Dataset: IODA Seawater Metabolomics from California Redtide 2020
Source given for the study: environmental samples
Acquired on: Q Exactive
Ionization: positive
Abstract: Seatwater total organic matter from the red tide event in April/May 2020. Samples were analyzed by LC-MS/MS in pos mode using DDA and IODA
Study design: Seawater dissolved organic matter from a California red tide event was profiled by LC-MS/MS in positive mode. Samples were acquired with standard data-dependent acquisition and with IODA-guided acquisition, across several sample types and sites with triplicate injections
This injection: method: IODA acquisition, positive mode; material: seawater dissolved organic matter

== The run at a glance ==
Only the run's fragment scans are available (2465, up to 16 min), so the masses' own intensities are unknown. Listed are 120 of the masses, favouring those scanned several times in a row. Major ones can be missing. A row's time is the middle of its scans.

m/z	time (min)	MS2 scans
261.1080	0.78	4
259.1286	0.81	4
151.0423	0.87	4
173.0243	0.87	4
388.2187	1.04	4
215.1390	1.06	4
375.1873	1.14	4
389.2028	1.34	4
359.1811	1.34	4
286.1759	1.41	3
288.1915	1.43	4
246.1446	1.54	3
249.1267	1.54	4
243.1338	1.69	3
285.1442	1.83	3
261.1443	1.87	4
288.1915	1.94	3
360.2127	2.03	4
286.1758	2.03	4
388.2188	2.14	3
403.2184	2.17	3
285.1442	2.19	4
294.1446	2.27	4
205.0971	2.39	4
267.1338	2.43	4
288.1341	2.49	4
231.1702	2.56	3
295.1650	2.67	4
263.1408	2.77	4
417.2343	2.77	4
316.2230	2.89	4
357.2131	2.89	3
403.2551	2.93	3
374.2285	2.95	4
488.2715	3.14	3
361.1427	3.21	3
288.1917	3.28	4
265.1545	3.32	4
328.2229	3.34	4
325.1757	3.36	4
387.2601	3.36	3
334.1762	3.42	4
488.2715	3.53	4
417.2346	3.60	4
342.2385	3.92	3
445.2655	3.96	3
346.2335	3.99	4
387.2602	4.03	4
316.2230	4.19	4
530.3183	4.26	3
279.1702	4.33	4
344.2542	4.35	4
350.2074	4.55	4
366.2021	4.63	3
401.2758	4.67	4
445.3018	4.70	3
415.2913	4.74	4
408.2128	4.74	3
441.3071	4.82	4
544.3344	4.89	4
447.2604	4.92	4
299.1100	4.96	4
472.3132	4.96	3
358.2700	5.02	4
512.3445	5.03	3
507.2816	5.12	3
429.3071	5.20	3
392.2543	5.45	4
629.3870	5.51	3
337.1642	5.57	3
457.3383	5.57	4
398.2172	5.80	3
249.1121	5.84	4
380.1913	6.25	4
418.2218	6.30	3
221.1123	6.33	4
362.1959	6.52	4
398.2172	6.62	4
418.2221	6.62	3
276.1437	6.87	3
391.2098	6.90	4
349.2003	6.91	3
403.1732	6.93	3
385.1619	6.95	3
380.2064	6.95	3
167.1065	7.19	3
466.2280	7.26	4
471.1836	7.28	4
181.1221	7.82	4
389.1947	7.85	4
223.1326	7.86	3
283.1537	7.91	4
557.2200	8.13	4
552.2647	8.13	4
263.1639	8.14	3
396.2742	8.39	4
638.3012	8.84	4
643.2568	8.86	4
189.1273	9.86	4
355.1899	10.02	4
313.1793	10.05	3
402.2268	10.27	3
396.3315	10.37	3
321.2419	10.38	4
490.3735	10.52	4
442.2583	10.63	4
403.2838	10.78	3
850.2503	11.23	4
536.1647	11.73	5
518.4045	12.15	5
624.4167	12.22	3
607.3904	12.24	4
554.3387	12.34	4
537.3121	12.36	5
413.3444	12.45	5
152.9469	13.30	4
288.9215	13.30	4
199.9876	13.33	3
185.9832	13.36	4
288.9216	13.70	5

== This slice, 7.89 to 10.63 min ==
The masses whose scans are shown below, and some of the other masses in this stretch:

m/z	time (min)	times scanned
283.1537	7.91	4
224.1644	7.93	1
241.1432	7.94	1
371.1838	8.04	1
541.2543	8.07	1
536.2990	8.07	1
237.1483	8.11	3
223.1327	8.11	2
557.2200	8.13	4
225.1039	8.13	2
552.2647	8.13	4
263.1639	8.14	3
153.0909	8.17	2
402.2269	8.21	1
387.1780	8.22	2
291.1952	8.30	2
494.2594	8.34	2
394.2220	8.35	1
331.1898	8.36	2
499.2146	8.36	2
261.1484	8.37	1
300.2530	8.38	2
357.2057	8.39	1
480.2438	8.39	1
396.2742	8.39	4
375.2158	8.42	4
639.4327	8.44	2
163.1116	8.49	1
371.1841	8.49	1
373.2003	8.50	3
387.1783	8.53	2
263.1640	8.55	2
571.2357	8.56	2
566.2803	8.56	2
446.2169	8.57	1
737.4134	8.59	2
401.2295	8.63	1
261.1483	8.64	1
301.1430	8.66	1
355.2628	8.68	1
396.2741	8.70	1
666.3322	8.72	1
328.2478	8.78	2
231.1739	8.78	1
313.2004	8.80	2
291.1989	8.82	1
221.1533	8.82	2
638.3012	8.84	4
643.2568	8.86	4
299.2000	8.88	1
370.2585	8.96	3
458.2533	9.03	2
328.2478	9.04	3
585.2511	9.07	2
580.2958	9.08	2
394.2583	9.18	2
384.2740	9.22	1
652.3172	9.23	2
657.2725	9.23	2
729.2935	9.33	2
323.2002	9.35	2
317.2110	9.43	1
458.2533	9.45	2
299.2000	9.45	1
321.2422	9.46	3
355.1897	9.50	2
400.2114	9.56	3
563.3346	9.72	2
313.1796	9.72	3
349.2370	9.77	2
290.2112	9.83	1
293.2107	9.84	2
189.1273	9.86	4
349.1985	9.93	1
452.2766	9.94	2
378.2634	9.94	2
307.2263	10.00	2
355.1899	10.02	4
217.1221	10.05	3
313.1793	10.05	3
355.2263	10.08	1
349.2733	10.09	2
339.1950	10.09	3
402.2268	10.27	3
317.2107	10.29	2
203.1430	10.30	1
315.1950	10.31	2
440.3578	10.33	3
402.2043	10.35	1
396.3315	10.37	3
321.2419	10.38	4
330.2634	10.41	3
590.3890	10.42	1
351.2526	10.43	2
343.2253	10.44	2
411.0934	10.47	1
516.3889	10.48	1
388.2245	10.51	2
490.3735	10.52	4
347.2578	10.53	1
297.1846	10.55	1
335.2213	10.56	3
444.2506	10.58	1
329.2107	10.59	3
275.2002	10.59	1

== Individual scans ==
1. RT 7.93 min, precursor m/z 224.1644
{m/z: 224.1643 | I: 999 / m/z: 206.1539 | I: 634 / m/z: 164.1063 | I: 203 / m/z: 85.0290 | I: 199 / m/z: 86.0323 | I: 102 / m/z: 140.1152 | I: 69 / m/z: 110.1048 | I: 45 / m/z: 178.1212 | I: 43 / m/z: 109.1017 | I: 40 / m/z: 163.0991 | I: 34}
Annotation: Likely formula C13H21NO2 ([M+H]+, ion C13H22NO2+). A better scan would help confirm this.
Fragment ions:
- 224.1643 C13H22NO2+ precursor
- 206.1539 C13H20NO+ (H2O lost)
- 164.1063 C10H14NO+ (C3H8O lost)
- 109.1017 C8H13+ (C5H9NO2 lost)
- 85.0290 C4H5O2+ (C9H17N lost)

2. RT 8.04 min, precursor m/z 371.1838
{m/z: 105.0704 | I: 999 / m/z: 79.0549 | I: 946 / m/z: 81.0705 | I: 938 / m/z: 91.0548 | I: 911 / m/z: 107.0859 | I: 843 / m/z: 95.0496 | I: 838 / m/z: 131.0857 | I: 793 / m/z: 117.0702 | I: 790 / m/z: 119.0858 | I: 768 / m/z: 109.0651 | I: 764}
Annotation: Tentative composition C20H28NaO5+. A better scan would help confirm this.
Fragment ions:
- 119.0858 C9H11+
- 117.0702 C9H9+
- 109.0651 C7H9O+
- 107.0859 C8H11+
- 105.0704 C8H9+
- 95.0496 C6H7O+
- 91.0548 C7H7+
- 81.0705 C6H9+
- 79.0549 C6H7+

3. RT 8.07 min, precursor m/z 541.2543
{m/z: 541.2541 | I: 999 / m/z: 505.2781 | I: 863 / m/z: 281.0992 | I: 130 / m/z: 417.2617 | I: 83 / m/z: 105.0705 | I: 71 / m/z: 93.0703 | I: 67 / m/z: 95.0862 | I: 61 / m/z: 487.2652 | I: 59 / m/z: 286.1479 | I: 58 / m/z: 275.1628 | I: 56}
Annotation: Neutral losses: HCl to 505.2781. Low-mass fragments fit 105.0705 C8H9+, 95.0862 C7H11+, 93.0703 C7H9+.

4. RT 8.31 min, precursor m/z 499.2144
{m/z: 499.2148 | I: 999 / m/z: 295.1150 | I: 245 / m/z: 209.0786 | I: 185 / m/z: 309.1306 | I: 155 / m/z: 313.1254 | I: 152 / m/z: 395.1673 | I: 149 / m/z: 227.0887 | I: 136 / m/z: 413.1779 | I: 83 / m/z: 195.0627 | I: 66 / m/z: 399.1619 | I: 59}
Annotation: Likely formula C22H36O11 ([M+Na]+, ion C22H36NaO11+).
Fragment ions:
- 499.2148 C22H36NaO11+ precursor
- 413.1779 C18H30NaO9+ (C4H6O2 lost)
- 399.1619 C17H28NaO9+ (C5H8O2 lost)
- 395.1673 C18H28NaO8+ (C4H8O3 lost)
- 313.1254 C13H22NaO7+ (C9H14O4 lost)
- 309.1306 C14H22NaO6+ (C8H14O5 lost)
- 295.1150 C13H20NaO6+
- 227.0887 C9H16NaO5+
- 209.0786 C9H14NaO4+
- 195.0627 C8H12NaO4+

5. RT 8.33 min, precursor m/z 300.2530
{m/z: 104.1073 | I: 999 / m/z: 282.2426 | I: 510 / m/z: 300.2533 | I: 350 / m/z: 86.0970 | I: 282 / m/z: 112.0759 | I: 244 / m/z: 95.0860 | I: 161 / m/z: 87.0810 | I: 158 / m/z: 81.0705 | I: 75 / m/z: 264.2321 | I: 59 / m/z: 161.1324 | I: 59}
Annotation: Likely formula C17H33NO3 ([M+H]+, ion C17H34NO3+).
Fragment ions:
- 300.2533 C17H34NO3+ precursor
- 282.2426 C17H32NO2+ (H2O lost)
- 264.2321 C17H30NO+ (2 H2O lost)
- 161.1324 C12H17+
- 112.0759 C6H10NO+ (C11H24O2 lost)
- 104.1073 C5H14NO+ (C12H20O2 lost)
- 95.0860 C7H11+
- 87.0810 C5H11O+
- 86.0970 C5H12N+
- 81.0705 C6H9+

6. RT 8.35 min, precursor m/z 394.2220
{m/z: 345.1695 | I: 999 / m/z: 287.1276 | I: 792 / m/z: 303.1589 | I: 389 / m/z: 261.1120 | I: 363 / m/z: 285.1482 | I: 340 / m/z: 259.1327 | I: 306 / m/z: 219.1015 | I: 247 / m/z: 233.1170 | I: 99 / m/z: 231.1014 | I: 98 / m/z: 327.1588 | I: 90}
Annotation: Likely formula C21H28O6 ([M+NH4]+, ion C21H32NO6+).
Fragment ions:
- 345.1695 C20H25O5+
- 327.1588 C20H23O4+
- 303.1589 C18H23O4+ (C3H9NO2 lost)
- 285.1482 C18H21O3+
- 261.1120 C15H17O4+ (C6H15NO2 lost)
- 259.1327 C16H19O3+ (C5H13NO3 lost)
- 233.1170 C14H17O3+ (C7H15NO3 lost)
- 231.1014 C14H15O3+ (C7H17NO3 lost)
- 219.1015 C13H15O3+ (C8H17NO3 lost)

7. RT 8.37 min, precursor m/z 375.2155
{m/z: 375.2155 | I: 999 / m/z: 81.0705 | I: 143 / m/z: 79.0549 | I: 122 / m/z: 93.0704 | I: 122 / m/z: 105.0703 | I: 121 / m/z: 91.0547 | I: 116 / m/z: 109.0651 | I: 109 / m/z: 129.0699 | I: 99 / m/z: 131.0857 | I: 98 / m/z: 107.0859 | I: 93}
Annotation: The ion is C22H31O5+.
Fragment ions:
- 375.2155 C22H31O5+ precursor
- 129.0699 C10H9+
- 109.0651 C7H9O+
- 107.0859 C8H11+
- 105.0703 C8H9+
- 93.0704 C7H9+
- 91.0547 C7H7+
- 81.0705 C6H9+
- 79.0549 C6H7+

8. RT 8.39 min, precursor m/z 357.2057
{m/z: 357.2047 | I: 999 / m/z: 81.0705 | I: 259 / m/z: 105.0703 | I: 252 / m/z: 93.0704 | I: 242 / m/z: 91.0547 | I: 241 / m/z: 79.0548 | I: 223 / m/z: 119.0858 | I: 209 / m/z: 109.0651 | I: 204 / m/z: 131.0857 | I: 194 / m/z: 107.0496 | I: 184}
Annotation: The ion is C22H29O4+.
Fragment ions:
- 357.2047 C22H29O4+ precursor
- 119.0858 C9H11+
- 109.0651 C7H9O+
- 107.0496 C7H7O+
- 105.0703 C8H9+
- 93.0704 C7H9+
- 91.0547 C7H7+
- 81.0705 C6H9+
- 79.0548 C6H7+

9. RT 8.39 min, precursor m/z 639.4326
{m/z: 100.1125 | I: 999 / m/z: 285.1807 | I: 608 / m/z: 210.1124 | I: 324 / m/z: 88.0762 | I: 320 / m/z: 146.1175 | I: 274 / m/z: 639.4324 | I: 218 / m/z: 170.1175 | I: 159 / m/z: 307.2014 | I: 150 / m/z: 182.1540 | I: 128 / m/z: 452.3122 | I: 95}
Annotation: Likely formula C33H58N4O8 ([M+H]+, ion C33H59N4O8+). Class: Peptidomimetics.
Fragment ions:
- 639.4324 C33H59N4O8+ precursor
- 452.3122 C24H42N3O5+ (C9H17NO3 lost)
- 307.2014 C17H27N2O3+
- 285.1807 C14H25N2O4+
- 210.1124 C11H16NO3+
- 182.1540 C11H20NO+
- 170.1175 C9H16NO2+
- 146.1175 C7H16NO2+
- 100.1125 C6H14N+
- 88.0762 C4H10NO+

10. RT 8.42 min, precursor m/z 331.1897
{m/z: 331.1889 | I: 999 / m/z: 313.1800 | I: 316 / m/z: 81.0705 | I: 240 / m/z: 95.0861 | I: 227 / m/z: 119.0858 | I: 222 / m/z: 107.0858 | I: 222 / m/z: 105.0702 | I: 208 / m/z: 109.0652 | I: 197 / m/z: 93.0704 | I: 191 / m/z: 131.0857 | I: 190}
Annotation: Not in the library, but it fragments like 9-hydroxy-1,4a-dimethyl-7-propan-2-yl-2,3,4,9,10,10a-hexahydrophenanthrene-1-carboxylic acid (CC(C)c1ccc2c(c1)C(O)CC1C(C)(C(=O)O)CCCC21C) offset by +13.9793 = +O -H2. 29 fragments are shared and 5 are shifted. Likely C20H26O4, observed as [M+H]+. The scaffold is a hypothesis.
Fragment ions:
- 331.1889 C20H27O4+ precursor
- 119.0858 C9H11+
- 109.0652 C7H9O+
- 107.0858 C8H11+
- 105.0702 C8H9+
- 95.0861 C7H11+
- 93.0704 C7H9+
- 81.0705 C6H9+

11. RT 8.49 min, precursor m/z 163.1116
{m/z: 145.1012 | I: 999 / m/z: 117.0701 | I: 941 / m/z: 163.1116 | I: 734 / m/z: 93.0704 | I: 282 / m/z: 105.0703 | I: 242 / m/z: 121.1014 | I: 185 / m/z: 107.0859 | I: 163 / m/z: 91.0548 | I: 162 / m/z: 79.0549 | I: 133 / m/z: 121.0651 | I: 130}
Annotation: The ion is C11H15O+.
Fragment ions:
- 163.1116 C11H15O+ precursor
- 121.0651 C8H9O+ (C3H6 lost)
- 117.0701 C9H9+ (C2H6O lost)
- 107.0859 C8H11+ (C3H4O lost)
- 105.0703 C8H9+ (C3H6O lost)
- 93.0704 C7H9+ (C4H6O lost)
- 91.0548 C7H7+ (C4H8O lost)
- 79.0549 C6H7+ (C5H8O lost)

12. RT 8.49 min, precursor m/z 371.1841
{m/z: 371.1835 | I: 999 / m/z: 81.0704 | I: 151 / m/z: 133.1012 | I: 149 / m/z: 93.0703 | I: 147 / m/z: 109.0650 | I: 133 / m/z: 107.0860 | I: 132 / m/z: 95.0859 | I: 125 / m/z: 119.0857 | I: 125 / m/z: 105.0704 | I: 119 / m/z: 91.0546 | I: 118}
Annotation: Tentative composition C22H27O5+. A better scan would help confirm this.
Fragment ions:
- 371.1835 C22H27O5+ precursor
- 119.0857 C9H11+
- 109.0650 C7H9O+
- 107.0860 C8H11+
- 105.0704 C8H9+
- 95.0859 C7H11+
- 93.0703 C7H9+
- 91.0546 C7H7+
- 81.0704 C6H9+

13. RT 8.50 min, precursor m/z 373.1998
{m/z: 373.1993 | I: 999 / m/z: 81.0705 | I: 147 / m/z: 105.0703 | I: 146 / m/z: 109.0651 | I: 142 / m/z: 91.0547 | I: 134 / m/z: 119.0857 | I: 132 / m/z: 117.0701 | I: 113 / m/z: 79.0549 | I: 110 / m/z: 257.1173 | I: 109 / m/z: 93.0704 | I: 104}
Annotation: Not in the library, but it fragments like Canrenoic acid (CC12CCC(=O)C=C1C=CC1C2CCC2(C)C1CCC2(O)CCC(=O)O) offset by +13.9793 = +O -H2. (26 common, 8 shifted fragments) Ion C22H29O5+, neutral C22H28O5. The link is tentative.
Fragment ions:
- 373.1993 C22H29O5+ precursor
- 119.0857 C9H11+
- 117.0701 C9H9+
- 109.0651 C7H9O+
- 105.0703 C8H9+
- 93.0704 C7H9+
- 91.0547 C7H7+
- 81.0705 C6H9+
- 79.0549 C6H7+

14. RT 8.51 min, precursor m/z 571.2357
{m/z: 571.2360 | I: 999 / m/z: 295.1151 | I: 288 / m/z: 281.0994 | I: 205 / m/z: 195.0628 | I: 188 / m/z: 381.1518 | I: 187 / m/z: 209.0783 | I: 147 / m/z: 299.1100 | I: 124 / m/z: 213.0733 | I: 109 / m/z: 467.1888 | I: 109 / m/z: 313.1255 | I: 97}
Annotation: Likely formula C25H40O13 ([M+Na]+, ion C25H40NaO13+).
Fragment ions:
- 571.2360 C25H40NaO13+ precursor
- 467.1888 C21H32NaO10+ (C4H8O3 lost)
- 381.1518 C17H26NaO8+ (C8H14O5 lost)
- 313.1255 C13H22NaO7+
- 299.1100 C12H20NaO7+
- 295.1151 C13H20NaO6+
- 281.0994 C12H18NaO6+
- 213.0733 C8H14NaO5+
- 209.0783 C9H14NaO4+
- 195.0628 C8H12NaO4+
Structure candidates for C25H40O13 [M+Na]+, most likely first:
- COC(=O)CC(C)OC(=O)CC(C)OC(=O)CC(C)OC(=O)CC(C)OC(=O)CC(C)OC(=O)CC(C)O (in silico) 8%
- CCC(O)C(=O)OC(CC)C(=O)OC(CC)C(=O)OC(CC)C(=O)OC(CC)C(=O)OC(CC)C(=O)OC 5%
- something else 87%

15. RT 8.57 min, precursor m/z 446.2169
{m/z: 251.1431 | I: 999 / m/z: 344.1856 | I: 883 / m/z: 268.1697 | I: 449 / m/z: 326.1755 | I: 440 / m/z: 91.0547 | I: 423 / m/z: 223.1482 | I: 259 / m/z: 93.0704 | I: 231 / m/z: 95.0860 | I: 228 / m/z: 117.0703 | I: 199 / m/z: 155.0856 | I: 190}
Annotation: The ion is C24H32NO7+.
Fragment ions:
- 344.1856 C20H26NO4+ (C4H6O3 lost)
- 326.1755 C20H24NO3+ (C4H8O4 lost)
- 268.1697 C18H22NO+ (C6H10O6 lost)
- 251.1431 C18H19O+ (C6H13NO6 lost)
- 223.1482 C17H19+
- 155.0856 C12H11+
- 117.0703 C9H9+
- 95.0860 C7H11+
- 93.0704 C7H9+
- 91.0547 C7H7+

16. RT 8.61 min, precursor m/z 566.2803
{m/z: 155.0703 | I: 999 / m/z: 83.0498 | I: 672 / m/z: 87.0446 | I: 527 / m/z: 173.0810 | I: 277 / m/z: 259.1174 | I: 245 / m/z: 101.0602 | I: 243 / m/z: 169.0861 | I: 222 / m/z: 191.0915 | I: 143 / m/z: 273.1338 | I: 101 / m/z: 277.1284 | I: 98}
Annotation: Elutes with scan 14, and together they fit one molecule, C25H40O13, as [M+Na]+ there and [M+NH4]+ here. That would make the ion C25H44NO13+.
Fragment ions:
- 277.1284 C12H21O7+
- 273.1338 C13H21O6+
- 259.1174 C12H19O6+
- 191.0915 C8H15O5+
- 173.0810 C8H13O4+
- 169.0861 C9H13O3+
- 155.0703 C8H11O3+
- 101.0602 C5H9O2+
- 87.0446 C4H7O2+
- 83.0498 C5H7O+

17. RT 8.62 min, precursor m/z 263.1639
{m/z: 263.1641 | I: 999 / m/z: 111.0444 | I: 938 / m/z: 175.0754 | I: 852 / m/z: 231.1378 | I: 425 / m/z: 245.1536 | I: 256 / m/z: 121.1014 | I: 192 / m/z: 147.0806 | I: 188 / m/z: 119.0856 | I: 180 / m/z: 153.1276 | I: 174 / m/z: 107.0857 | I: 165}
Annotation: The ion is C16H23O3+.
Fragment ions:
- 263.1641 C16H23O3+ precursor
- 245.1536 C16H21O2+ (H2O lost)
- 231.1378 C15H19O2+ (CH4O lost)
- 175.0754 C11H11O2+ (C5H12O lost)
- 153.1276 C10H17O+ (C6H6O2 lost)
- 147.0806 C10H11O+ (C6H12O2 lost)
- 119.0856 C9H11+ (C7H12O3 lost)
- 111.0444 C6H7O2+ (C10H16O lost)
- 107.0857 C8H11+ (C8H12O3 lost)

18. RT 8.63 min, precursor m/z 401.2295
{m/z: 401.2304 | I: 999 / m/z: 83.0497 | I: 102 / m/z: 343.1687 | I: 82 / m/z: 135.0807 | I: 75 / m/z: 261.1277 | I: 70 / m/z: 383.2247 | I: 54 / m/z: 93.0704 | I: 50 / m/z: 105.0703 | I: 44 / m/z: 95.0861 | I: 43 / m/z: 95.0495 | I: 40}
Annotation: Likely formula C22H34O5 ([M+Na]+, ion C22H34NaO5+).
Fragment ions:
- 401.2304 C22H34NaO5+ precursor
- 135.0807 C9H11O+
- 105.0703 C8H9+
- 95.0861 C7H11+
- 95.0495 C6H7O+
- 93.0704 C7H9+
- 83.0497 C5H7O+

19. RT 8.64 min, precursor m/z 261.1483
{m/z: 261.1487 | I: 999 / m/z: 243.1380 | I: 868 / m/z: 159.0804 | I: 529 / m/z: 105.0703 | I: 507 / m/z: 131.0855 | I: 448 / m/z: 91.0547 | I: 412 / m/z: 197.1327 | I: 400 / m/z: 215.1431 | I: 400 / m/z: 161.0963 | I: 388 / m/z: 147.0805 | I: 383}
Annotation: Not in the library, but it fragments like Damsin (C=C1C(=O)OC2C1CCC(C)C1CCC(=O)C12C) offset by +12.0000 = +C. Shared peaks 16, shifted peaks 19. Likely C16H20O3, observed as [M+H]+. Treat the relationship as a lead only.
Fragment ions:
- 261.1487 C16H21O3+ precursor
- 243.1380 C16H19O2+ (H2O lost)
- 215.1431 C15H19O+ (CH2O2 lost)
- 197.1327 C15H17+ (CH2O2 + H2O lost)
- 161.0963 C11H13O+ (C5H8O2 lost)
- 159.0804 C11H11O+ (C5H10O2 lost)
- 147.0805 C10H11O+ (C6H10O2 lost)
- 105.0703 C8H9+ (C8H12O3 lost)
- 91.0547 C7H7+ (C9H14O3 lost)

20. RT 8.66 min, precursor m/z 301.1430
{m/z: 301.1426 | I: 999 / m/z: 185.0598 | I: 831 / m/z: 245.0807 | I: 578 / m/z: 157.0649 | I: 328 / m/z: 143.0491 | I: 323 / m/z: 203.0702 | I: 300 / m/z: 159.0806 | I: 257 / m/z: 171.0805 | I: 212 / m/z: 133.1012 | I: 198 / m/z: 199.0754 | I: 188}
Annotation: The ion is C18H21O4+.
Fragment ions:
- 301.1426 C18H21O4+ precursor
- 245.0807 C14H13O4+ (C4H8 lost)
- 203.0702 C12H11O3+ (C6H10O lost)
- 199.0754 C13H11O2+ (C5H10O2 lost)
- 185.0598 C12H9O2+ (C6H12O2 lost)
- 171.0805 C12H11O+ (C6H10O3 lost)
- 159.0806 C11H11O+ (C7H10O3 lost)
- 157.0649 C11H9O+ (C7H12O3 lost)
- 143.0491 C10H7O+ (C8H14O3 lost)

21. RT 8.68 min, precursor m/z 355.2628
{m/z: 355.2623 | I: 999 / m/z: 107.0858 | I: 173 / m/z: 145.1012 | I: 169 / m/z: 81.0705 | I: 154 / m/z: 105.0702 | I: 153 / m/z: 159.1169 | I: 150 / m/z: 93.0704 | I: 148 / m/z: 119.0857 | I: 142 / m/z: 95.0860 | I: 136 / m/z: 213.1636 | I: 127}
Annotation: The ion is C24H35O2+.
Fragment ions:
- 355.2623 C24H35O2+ precursor
- 213.1636 C16H21+ (C8H14O2 lost)
- 159.1169 C12H15+ (C12H20O2 lost)
- 119.0857 C9H11+
- 107.0858 C8H11+
- 105.0702 C8H9+
- 95.0860 C7H11+
- 93.0704 C7H9+
- 81.0705 C6H9+

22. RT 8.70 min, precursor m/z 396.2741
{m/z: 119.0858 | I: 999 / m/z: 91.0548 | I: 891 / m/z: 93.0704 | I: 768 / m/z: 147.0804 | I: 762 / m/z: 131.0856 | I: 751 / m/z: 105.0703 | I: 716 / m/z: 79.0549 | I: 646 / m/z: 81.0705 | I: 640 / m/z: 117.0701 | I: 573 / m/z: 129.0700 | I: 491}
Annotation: Elutes with scan 18, and together they fit one molecule, C22H34O5, as [M+Na]+ there and [M+NH4]+ here. The ion is then C22H38NO5+.
Fragment ions:
- 147.0804 C10H11O+
- 129.0700 C10H9+
- 119.0858 C9H11+
- 117.0701 C9H9+
- 105.0703 C8H9+
- 93.0704 C7H9+
- 91.0548 C7H7+
- 81.0705 C6H9+
- 79.0549 C6H7+

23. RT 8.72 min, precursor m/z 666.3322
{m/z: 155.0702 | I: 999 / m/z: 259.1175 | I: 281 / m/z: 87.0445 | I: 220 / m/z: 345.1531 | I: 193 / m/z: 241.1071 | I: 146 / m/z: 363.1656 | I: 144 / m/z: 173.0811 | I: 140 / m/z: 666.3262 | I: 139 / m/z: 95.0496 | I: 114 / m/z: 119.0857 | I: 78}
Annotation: Likely formula C30H48O15 ([M+NH4]+, ion C30H52NO15+). Class: Carboxylic acids and derivatives.
Fragment ions:
- 666.3262 C30H52NO15+ precursor
- 363.1656 C16H27O9+
- 259.1175 C12H19O6+
- 241.1071 C12H17O5+
- 173.0811 C8H13O4+
- 155.0702 C8H11O3+
- 119.0857 C9H11+
- 95.0496 C6H7O+
- 87.0445 C4H7O2+
Structure candidates for C30H48O15 [M+NH4]+, most likely first:
- CCOC(=O)CC(C)OC(=O)CC(C)OC(=O)CC(C)OC(=O)CC(C)OC(=O)CC(C)OC(=O)CC(C)OC(=O)CC(C)O (in silico) 14%
- something else 86%

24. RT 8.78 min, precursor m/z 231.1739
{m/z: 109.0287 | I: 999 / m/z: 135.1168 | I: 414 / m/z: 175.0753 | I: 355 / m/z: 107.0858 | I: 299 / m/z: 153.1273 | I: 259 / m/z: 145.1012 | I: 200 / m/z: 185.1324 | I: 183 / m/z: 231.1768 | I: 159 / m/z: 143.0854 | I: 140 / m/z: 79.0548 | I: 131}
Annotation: The ion is C16H23O+.
Fragment ions:
- 231.1768 C16H23O+ precursor
- 185.1324 C14H17+ (C2H6O lost)
- 153.1273 C10H17O+ (C6H6 lost)
- 143.0854 C11H11+ (C5H12O lost)
- 135.1168 C10H15+ (C6H8O lost)
- 107.0858 C8H11+ (C8H12O lost)
- 79.0548 C6H7+ (C10H16O lost)

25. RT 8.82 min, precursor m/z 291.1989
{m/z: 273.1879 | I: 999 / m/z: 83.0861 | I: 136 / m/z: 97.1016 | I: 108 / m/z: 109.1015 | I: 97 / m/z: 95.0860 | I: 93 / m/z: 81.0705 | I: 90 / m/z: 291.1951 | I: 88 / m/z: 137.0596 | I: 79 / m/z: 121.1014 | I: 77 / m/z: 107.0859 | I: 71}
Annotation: Candidate ion formulas, none certain: C15H31O3S+ 0.66. If right, neutral C15H30O3S, [M+H]+. Assuming C15H31O3S+: assigned product ions: 273.1879 C15H29O2S+, 109.1015 C8H13+, 107.0859 C8H11+, 97.1016 C7H13+, 95.0860 C7H11+, 83.0861 C6H11+, 81.0705 C6H9+. Neutral losses: H2O to 273.1879.

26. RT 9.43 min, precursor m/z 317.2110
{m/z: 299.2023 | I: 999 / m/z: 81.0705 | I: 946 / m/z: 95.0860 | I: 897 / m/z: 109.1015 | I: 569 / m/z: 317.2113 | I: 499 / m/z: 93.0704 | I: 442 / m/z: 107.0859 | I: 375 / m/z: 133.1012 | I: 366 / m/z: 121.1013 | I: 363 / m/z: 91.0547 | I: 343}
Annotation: The ion is C20H29O3+.
Fragment ions:
- 317.2113 C20H29O3+ precursor
- 109.1015 C8H13+
- 107.0859 C8H11+
- 95.0860 C7H11+
- 93.0704 C7H9+
- 91.0547 C7H7+
- 81.0705 C6H9+
Structure candidates for C20H28O3 [M+H]+, most likely first:
- Cafestol, CC12CCc3occc3C1CCC13CC(CCC12)C(O)(CO)C3 16%
- hydroxyretinoate, CC(C=CC1=C(C)C(O)CCC1(C)C)=CC=CC(C)=CC(=O)O 7%
- C=CC1(C)CC2CCC3C(C)(C(=O)O)CCCC3(C)C2=CC1=O 4%
- something else 73%

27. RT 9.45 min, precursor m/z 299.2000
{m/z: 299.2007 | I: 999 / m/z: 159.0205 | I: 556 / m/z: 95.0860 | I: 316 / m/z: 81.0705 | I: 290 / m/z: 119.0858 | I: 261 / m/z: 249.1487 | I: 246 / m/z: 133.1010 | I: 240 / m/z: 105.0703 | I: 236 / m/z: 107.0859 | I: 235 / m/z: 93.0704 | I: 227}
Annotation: The ion is C20H27O2+.
Fragment ions:
- 299.2007 C20H27O2+ precursor
- 119.0858 C9H11+ (C11H16O2 lost)
- 107.0859 C8H11+ (C12H16O2 lost)
- 105.0703 C8H9+ (C12H18O2 lost)
- 95.0860 C7H11+
- 93.0704 C7H9+
- 81.0705 C6H9+
Structure candidates for C20H28O3 [M+H-H2O]+, most likely first:
- Cafestol, CC12CCc3occc3C1CCC13CC(CCC12)C(O)(CO)C3 16%
- something else 84%

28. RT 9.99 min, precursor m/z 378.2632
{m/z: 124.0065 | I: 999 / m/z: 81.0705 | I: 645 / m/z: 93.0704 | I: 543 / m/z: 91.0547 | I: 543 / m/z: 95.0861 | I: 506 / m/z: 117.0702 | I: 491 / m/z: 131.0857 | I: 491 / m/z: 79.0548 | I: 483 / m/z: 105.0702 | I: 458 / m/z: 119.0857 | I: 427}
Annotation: Likely formula C22H32O4 ([M+NH4]+, ion C22H36NO4+).
Fragment ions:
- 119.0857 C9H11+
- 117.0702 C9H9+
- 105.0702 C8H9+
- 95.0861 C7H11+
- 93.0704 C7H9+
- 91.0547 C7H7+
- 81.0705 C6H9+
- 79.0548 C6H7+
Structure candidates for C22H32O4 [M+NH4]+, most likely first:
- Iloprost, CC#CCC(C)C(O)C=CC1C(O)CC2CC(=CCCCC(=O)O)CC21 48%
- something else 52%

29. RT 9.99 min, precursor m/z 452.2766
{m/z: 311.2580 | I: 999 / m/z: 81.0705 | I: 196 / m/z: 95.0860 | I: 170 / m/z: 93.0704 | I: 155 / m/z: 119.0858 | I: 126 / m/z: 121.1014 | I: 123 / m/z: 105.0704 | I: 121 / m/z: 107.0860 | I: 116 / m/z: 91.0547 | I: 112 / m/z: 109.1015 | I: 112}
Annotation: [M+H]+ of LPE 16:1, C21H42NO7P (rule-based lipid annotation). Double-bond position and branching are not determined.
Fragment ions:
- 311.2580 C19H35O3+ (C2H8NO4P lost)
- 119.0858 C9H11+
- 109.1015 C8H13+
- 107.0860 C8H11+
- 105.0704 C8H9+
- 95.0860 C7H11+
- 93.0704 C7H9+
- 91.0547 C7H7+
- 81.0705 C6H9+

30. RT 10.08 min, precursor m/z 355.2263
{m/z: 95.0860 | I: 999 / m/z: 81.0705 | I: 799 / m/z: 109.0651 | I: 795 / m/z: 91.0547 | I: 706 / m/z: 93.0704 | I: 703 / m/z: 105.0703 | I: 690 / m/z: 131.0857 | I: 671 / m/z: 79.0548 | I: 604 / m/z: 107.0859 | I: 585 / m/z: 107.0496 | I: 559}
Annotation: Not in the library, but it fragments like Exemestane (C=C1CC2C(CCC3(C)C(=O)CCC23)C2(C)C=CC(=O)C=C12) offset by +58.0419 = +C3H6O. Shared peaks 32, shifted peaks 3. Formula C23H30O3, [M+H]+. The link is tentative.
Fragment ions:
- 109.0651 C7H9O+
- 107.0859 C8H11+
- 107.0496 C7H7O+
- 105.0703 C8H9+
- 95.0860 C7H11+
- 93.0704 C7H9+
- 91.0547 C7H7+
- 81.0705 C6H9+
- 79.0548 C6H7+

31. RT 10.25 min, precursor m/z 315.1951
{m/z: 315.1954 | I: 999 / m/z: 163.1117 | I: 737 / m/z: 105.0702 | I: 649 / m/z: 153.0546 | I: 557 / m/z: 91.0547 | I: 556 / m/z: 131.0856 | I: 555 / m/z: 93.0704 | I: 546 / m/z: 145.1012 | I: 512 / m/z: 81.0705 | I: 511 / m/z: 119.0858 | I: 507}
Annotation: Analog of 4-Androsten-11beta-ol-3,17-dione (CC12CC(O)C3C(CCC4=CC(=O)CCC43C)C1CCC2=O); mass difference +12.0000, +C. (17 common, 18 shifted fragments) Formula C20H26O3, [M+H]+. The link is tentative.
Fragment ions:
- 315.1954 C20H27O3+ precursor
- 163.1117 C11H15O+ (C9H12O2 lost)
- 119.0858 C9H11+ (C11H16O3 lost)
- 105.0702 C8H9+
- 93.0704 C7H9+
- 91.0547 C7H7+
- 81.0705 C6H9+

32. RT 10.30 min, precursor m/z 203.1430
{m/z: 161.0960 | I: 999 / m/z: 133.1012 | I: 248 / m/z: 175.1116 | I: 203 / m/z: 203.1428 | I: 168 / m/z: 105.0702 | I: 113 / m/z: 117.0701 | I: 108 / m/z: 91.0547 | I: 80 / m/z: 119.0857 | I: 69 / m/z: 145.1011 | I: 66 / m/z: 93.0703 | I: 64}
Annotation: The ion is C14H19O+. A better scan would help confirm this.
Fragment ions:
- 203.1428 C14H19O+ precursor
- 175.1116 C12H15O+ (C2H4 lost)
- 161.0960 C11H13O+ (C3H6 lost)
- 119.0857 C9H11+ (C5H8O lost)
- 117.0701 C9H9+ (C5H10O lost)
- 105.0702 C8H9+ (C6H10O lost)
- 93.0703 C7H9+ (C7H10O lost)
- 91.0547 C7H7+ (C7H12O lost)

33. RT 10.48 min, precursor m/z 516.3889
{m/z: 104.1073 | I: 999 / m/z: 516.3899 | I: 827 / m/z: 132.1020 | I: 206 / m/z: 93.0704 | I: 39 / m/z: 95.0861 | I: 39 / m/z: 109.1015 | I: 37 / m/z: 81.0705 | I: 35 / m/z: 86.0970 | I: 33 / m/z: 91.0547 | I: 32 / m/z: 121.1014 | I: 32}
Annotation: [M+H]+ of C28H53NO7; a weak lead is LDGCC 18:1, CCCCCCCCC=CCCCCCCCC(=O)OCC(O)COC(OCC[N+](C)(C)C)C(=O)[O-] or something close to it. A better scan would help confirm this.
Fragment ions:
- 516.3899 C28H54NO7+ precursor
- 132.1020 C6H14NO2+
- 104.1073 C5H14NO+

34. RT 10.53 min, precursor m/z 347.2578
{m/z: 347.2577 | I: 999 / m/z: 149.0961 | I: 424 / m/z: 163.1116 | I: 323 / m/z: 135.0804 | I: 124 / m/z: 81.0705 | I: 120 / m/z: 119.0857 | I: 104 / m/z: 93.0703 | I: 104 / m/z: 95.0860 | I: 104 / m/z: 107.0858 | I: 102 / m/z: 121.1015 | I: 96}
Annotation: The ion is C22H35O3+.
Fragment ions:
- 347.2577 C22H35O3+ precursor
- 163.1116 C11H15O+ (C11H20O2 lost)
- 149.0961 C10H13O+ (C12H22O2 lost)
- 135.0804 C9H11O+
- 119.0857 C9H11+
- 107.0858 C8H11+
- 95.0860 C7H11+
- 93.0703 C7H9+
- 81.0705 C6H9+

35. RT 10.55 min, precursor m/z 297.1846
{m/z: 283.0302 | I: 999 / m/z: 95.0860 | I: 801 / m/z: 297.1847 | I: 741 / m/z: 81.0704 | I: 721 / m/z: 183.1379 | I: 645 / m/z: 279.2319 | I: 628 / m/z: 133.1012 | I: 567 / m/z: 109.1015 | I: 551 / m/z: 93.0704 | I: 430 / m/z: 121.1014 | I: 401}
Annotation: The ion is C20H25O2+.
Fragment ions:
- 297.1847 C20H25O2+ precursor
- 183.1379 C11H19O2+ (C9H6 lost)
- 109.1015 C8H13+ (C12H12O2 lost)
- 95.0860 C7H11+
- 93.0704 C7H9+
- 81.0704 C6H9+

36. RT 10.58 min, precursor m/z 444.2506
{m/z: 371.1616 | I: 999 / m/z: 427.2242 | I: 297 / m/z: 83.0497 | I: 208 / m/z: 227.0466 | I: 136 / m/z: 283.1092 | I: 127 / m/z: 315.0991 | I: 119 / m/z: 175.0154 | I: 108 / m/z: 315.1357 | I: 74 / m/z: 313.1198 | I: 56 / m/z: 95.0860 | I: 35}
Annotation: Likely formula C22H35O6P ([M+NH4]+, ion C22H39NO6P+).
Fragment ions:
- 427.2242 C22H36O6P+ (NH3 lost)
- 371.1616 C18H28O6P+ (C4H11N lost)
- 315.1357 C15H24O5P+ (C7H15NO lost)
- 315.0991 C14H20O6P+ (C8H19N lost)
- 313.1198 C15H22O5P+ (C7H17NO lost)
- 283.1092 C14H20O4P+ (C8H19NO2 lost)
- 227.0466 C10H12O4P+
- 175.0154 C6H8O4P+
- 83.0497 C5H7O+
Structure candidates for C22H35O6P [M+NH4]+, most likely first:
- CC1(C)OCC2(CO1)COP(=O)(Oc1ccc(C(C)(C)C)cc1C(C)(C)C)OC2 (in silico) 12%
- something else 88%

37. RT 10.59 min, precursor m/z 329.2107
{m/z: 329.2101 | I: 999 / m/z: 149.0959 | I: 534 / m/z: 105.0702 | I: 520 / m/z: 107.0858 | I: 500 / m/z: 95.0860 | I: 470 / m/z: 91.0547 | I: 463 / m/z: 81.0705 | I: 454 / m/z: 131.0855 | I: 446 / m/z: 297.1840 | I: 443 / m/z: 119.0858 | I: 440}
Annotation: The ion is C21H29O3+.
Fragment ions:
- 329.2101 C21H29O3+ precursor
- 149.0959 C10H13O+ (C11H16O2 lost)
- 119.0858 C9H11+
- 107.0858 C8H11+
- 105.0702 C8H9+
- 95.0860 C7H11+
- 91.0547 C7H7+
- 81.0705 C6H9+

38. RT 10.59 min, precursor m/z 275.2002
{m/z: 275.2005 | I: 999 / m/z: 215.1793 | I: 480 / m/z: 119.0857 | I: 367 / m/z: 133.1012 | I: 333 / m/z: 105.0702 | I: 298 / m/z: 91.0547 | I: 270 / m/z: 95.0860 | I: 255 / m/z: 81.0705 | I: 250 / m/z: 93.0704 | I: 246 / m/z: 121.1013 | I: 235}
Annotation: The ion is C18H27O2+.
Fragment ions:
- 275.2005 C18H27O2+ precursor
- 215.1793 C16H23+ (C2H4O2 lost)
- 119.0857 C9H11+ (C9H16O2 lost)
- 105.0702 C8H9+ (C10H18O2 lost)
- 95.0860 C7H11+ (C11H16O2 lost)
- 93.0704 C7H9+ (C11H18O2 lost)
- 91.0547 C7H7+ (C11H20O2 lost)
- 81.0705 C6H9+ (C12H18O2 lost)

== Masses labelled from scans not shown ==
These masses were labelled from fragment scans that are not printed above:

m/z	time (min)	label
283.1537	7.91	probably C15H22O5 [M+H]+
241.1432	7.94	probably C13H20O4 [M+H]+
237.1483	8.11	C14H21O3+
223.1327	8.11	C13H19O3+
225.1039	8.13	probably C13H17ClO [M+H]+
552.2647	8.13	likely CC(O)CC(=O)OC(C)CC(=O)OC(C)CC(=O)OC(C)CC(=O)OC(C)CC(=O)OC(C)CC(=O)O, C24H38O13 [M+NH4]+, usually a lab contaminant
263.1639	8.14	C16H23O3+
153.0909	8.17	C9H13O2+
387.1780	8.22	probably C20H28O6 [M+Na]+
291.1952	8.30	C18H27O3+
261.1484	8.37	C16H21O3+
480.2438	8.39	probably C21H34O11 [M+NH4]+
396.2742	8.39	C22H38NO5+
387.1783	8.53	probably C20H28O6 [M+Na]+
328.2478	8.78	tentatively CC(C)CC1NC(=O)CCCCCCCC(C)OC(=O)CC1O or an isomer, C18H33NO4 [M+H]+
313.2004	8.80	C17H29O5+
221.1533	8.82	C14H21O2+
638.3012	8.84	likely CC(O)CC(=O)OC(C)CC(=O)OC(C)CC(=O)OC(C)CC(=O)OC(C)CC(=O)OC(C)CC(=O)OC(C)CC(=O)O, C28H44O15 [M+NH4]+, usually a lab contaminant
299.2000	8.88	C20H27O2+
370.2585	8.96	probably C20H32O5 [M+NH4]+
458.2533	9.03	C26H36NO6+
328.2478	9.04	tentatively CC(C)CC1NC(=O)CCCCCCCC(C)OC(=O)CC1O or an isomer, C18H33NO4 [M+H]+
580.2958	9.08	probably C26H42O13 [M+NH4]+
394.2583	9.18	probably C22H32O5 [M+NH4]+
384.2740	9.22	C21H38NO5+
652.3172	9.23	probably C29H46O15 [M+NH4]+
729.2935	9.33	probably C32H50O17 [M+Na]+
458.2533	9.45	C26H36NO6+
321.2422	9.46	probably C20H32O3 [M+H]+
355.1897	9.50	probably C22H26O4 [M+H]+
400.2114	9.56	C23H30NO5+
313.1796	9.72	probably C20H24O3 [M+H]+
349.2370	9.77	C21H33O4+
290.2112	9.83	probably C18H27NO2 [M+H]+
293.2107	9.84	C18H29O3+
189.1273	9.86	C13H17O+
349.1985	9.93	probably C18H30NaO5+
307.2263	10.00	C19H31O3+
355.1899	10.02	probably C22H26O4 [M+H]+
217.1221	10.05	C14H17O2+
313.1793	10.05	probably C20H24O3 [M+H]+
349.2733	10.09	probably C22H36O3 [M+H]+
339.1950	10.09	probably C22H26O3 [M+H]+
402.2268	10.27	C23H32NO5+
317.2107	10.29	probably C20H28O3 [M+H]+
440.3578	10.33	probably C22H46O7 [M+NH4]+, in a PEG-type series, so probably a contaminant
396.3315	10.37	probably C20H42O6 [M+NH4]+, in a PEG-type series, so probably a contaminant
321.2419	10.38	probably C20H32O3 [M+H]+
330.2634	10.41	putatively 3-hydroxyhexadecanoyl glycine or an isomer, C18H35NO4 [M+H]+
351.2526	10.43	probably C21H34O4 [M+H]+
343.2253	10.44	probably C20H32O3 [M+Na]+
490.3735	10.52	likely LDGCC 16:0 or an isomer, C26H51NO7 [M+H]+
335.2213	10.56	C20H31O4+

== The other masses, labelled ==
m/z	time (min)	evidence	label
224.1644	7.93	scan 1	probably C13H21NO2 [M+H]+
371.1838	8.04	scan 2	tentatively C20H28NaO5+
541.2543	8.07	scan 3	unassigned
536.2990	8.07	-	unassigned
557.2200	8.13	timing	probably [M+Na]+ of the molecule that gives 552.2647 (C24H38O13), usually a lab contaminant
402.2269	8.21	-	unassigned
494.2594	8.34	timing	probably [M+NH4]+ of the molecule that gives 499.2146 (C22H36O11)
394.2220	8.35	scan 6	probably C21H28O6 [M+NH4]+
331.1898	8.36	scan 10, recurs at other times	probably C20H26O4 [M+H]+ (perhaps background, or a peak's tail)
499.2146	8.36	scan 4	probably C22H36O11 [M+Na]+
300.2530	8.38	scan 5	probably C17H33NO3 [M+H]+
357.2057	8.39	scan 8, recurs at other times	C22H29O4+ (perhaps background, or a peak's tail)
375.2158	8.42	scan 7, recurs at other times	C22H31O5+ (perhaps background, or a peak's tail)
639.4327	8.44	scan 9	probably C33H58N4O8 [M+H]+
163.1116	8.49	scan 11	C11H15O+
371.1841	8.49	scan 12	tentatively C22H27O5+
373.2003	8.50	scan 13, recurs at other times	C22H29O5+ (perhaps background, or a peak's tail)
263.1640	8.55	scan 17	C16H23O3+
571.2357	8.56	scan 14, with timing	probably [M+Na]+ of the molecule that gives 566.2803 (C25H40O13)
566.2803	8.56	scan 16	probably C25H40O13 [M+NH4]+
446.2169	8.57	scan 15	C24H32NO7+
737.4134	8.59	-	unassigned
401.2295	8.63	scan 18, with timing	probably [M+Na]+ of the molecule that gives 396.2741 (C22H34O5)
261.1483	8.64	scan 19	probably C16H20O3 [M+H]+
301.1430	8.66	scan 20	C18H21O4+
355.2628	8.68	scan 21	C24H35O2+
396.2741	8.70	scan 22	probably C22H34O5 [M+NH4]+
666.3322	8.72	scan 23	probably C30H48O15 [M+NH4]+
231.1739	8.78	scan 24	C16H23O+
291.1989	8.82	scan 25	unassigned
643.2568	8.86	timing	probably [M+Na]+ of the molecule that gives 638.3012 (C28H44O15), usually a lab contaminant
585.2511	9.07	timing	probably [M+Na]+ of the molecule that gives 580.2958 (C26H42O13)
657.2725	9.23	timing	probably [M+Na]+ of the molecule that gives 652.3172 (C29H46O15)
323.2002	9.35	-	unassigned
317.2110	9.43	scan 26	C20H29O3+
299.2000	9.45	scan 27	C20H27O2+
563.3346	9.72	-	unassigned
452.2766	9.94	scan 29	LPE 16:1, C21H42NO7P [M+H]+
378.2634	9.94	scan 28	probably C22H32O4 [M+NH4]+
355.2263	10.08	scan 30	probably C23H30O3 [M+H]+
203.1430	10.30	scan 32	probably C14H19O+
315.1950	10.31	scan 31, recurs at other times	probably C20H26O3 [M+H]+ (perhaps background, or a peak's tail)
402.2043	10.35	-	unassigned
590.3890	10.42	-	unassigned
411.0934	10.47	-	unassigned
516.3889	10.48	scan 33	tentatively LDGCC 18:1 or an isomer, C28H53NO7 [M+H]+
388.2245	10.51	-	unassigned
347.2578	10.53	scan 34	C22H35O3+
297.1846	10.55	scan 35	C20H25O2+
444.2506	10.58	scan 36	probably C22H35O6P [M+NH4]+
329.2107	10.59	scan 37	C21H29O3+
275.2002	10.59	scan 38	C18H27O2+

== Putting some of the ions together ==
- At 8.13 min, 2 masses probably come from one molecule, likely CC(O)CC(=O)OC(C)CC(=O)OC(C)CC(=O)OC(C)CC(=O)OC(C)CC(=O)OC(C)CC(=O)O (C24H38O13), usually a lab contaminant: 552.2647 [M+NH4]+ and 557.2200 [M+Na]+.
- At 8.36 min, 2 masses probably come from one molecule, C22H36O11: 499.2146 [M+Na]+ and 494.2594 [M+NH4]+.
- At 8.56 min, 2 masses probably come from one molecule, C25H40O13: 566.2803 [M+NH4]+ and 571.2357 [M+Na]+.
- At 8.70 min, 2 masses probably come from one molecule, C22H34O5: 396.2741 [M+NH4]+ and 401.2295 [M+Na]+.
- At 8.84 min, 2 masses probably come from one molecule, likely CC(O)CC(=O)OC(C)CC(=O)OC(C)CC(=O)OC(C)CC(=O)OC(C)CC(=O)OC(C)CC(=O)OC(C)CC(=O)O (C28H44O15), usually a lab contaminant: 638.3012 [M+NH4]+ and 643.2568 [M+Na]+.
- At 9.08 min, 2 masses probably come from one molecule, C26H42O13: 580.2958 [M+NH4]+ and 585.2511 [M+Na]+.
- At 9.23 min, 2 masses probably come from one molecule, C29H46O15: 652.3172 [M+NH4]+ and 657.2725 [M+Na]+.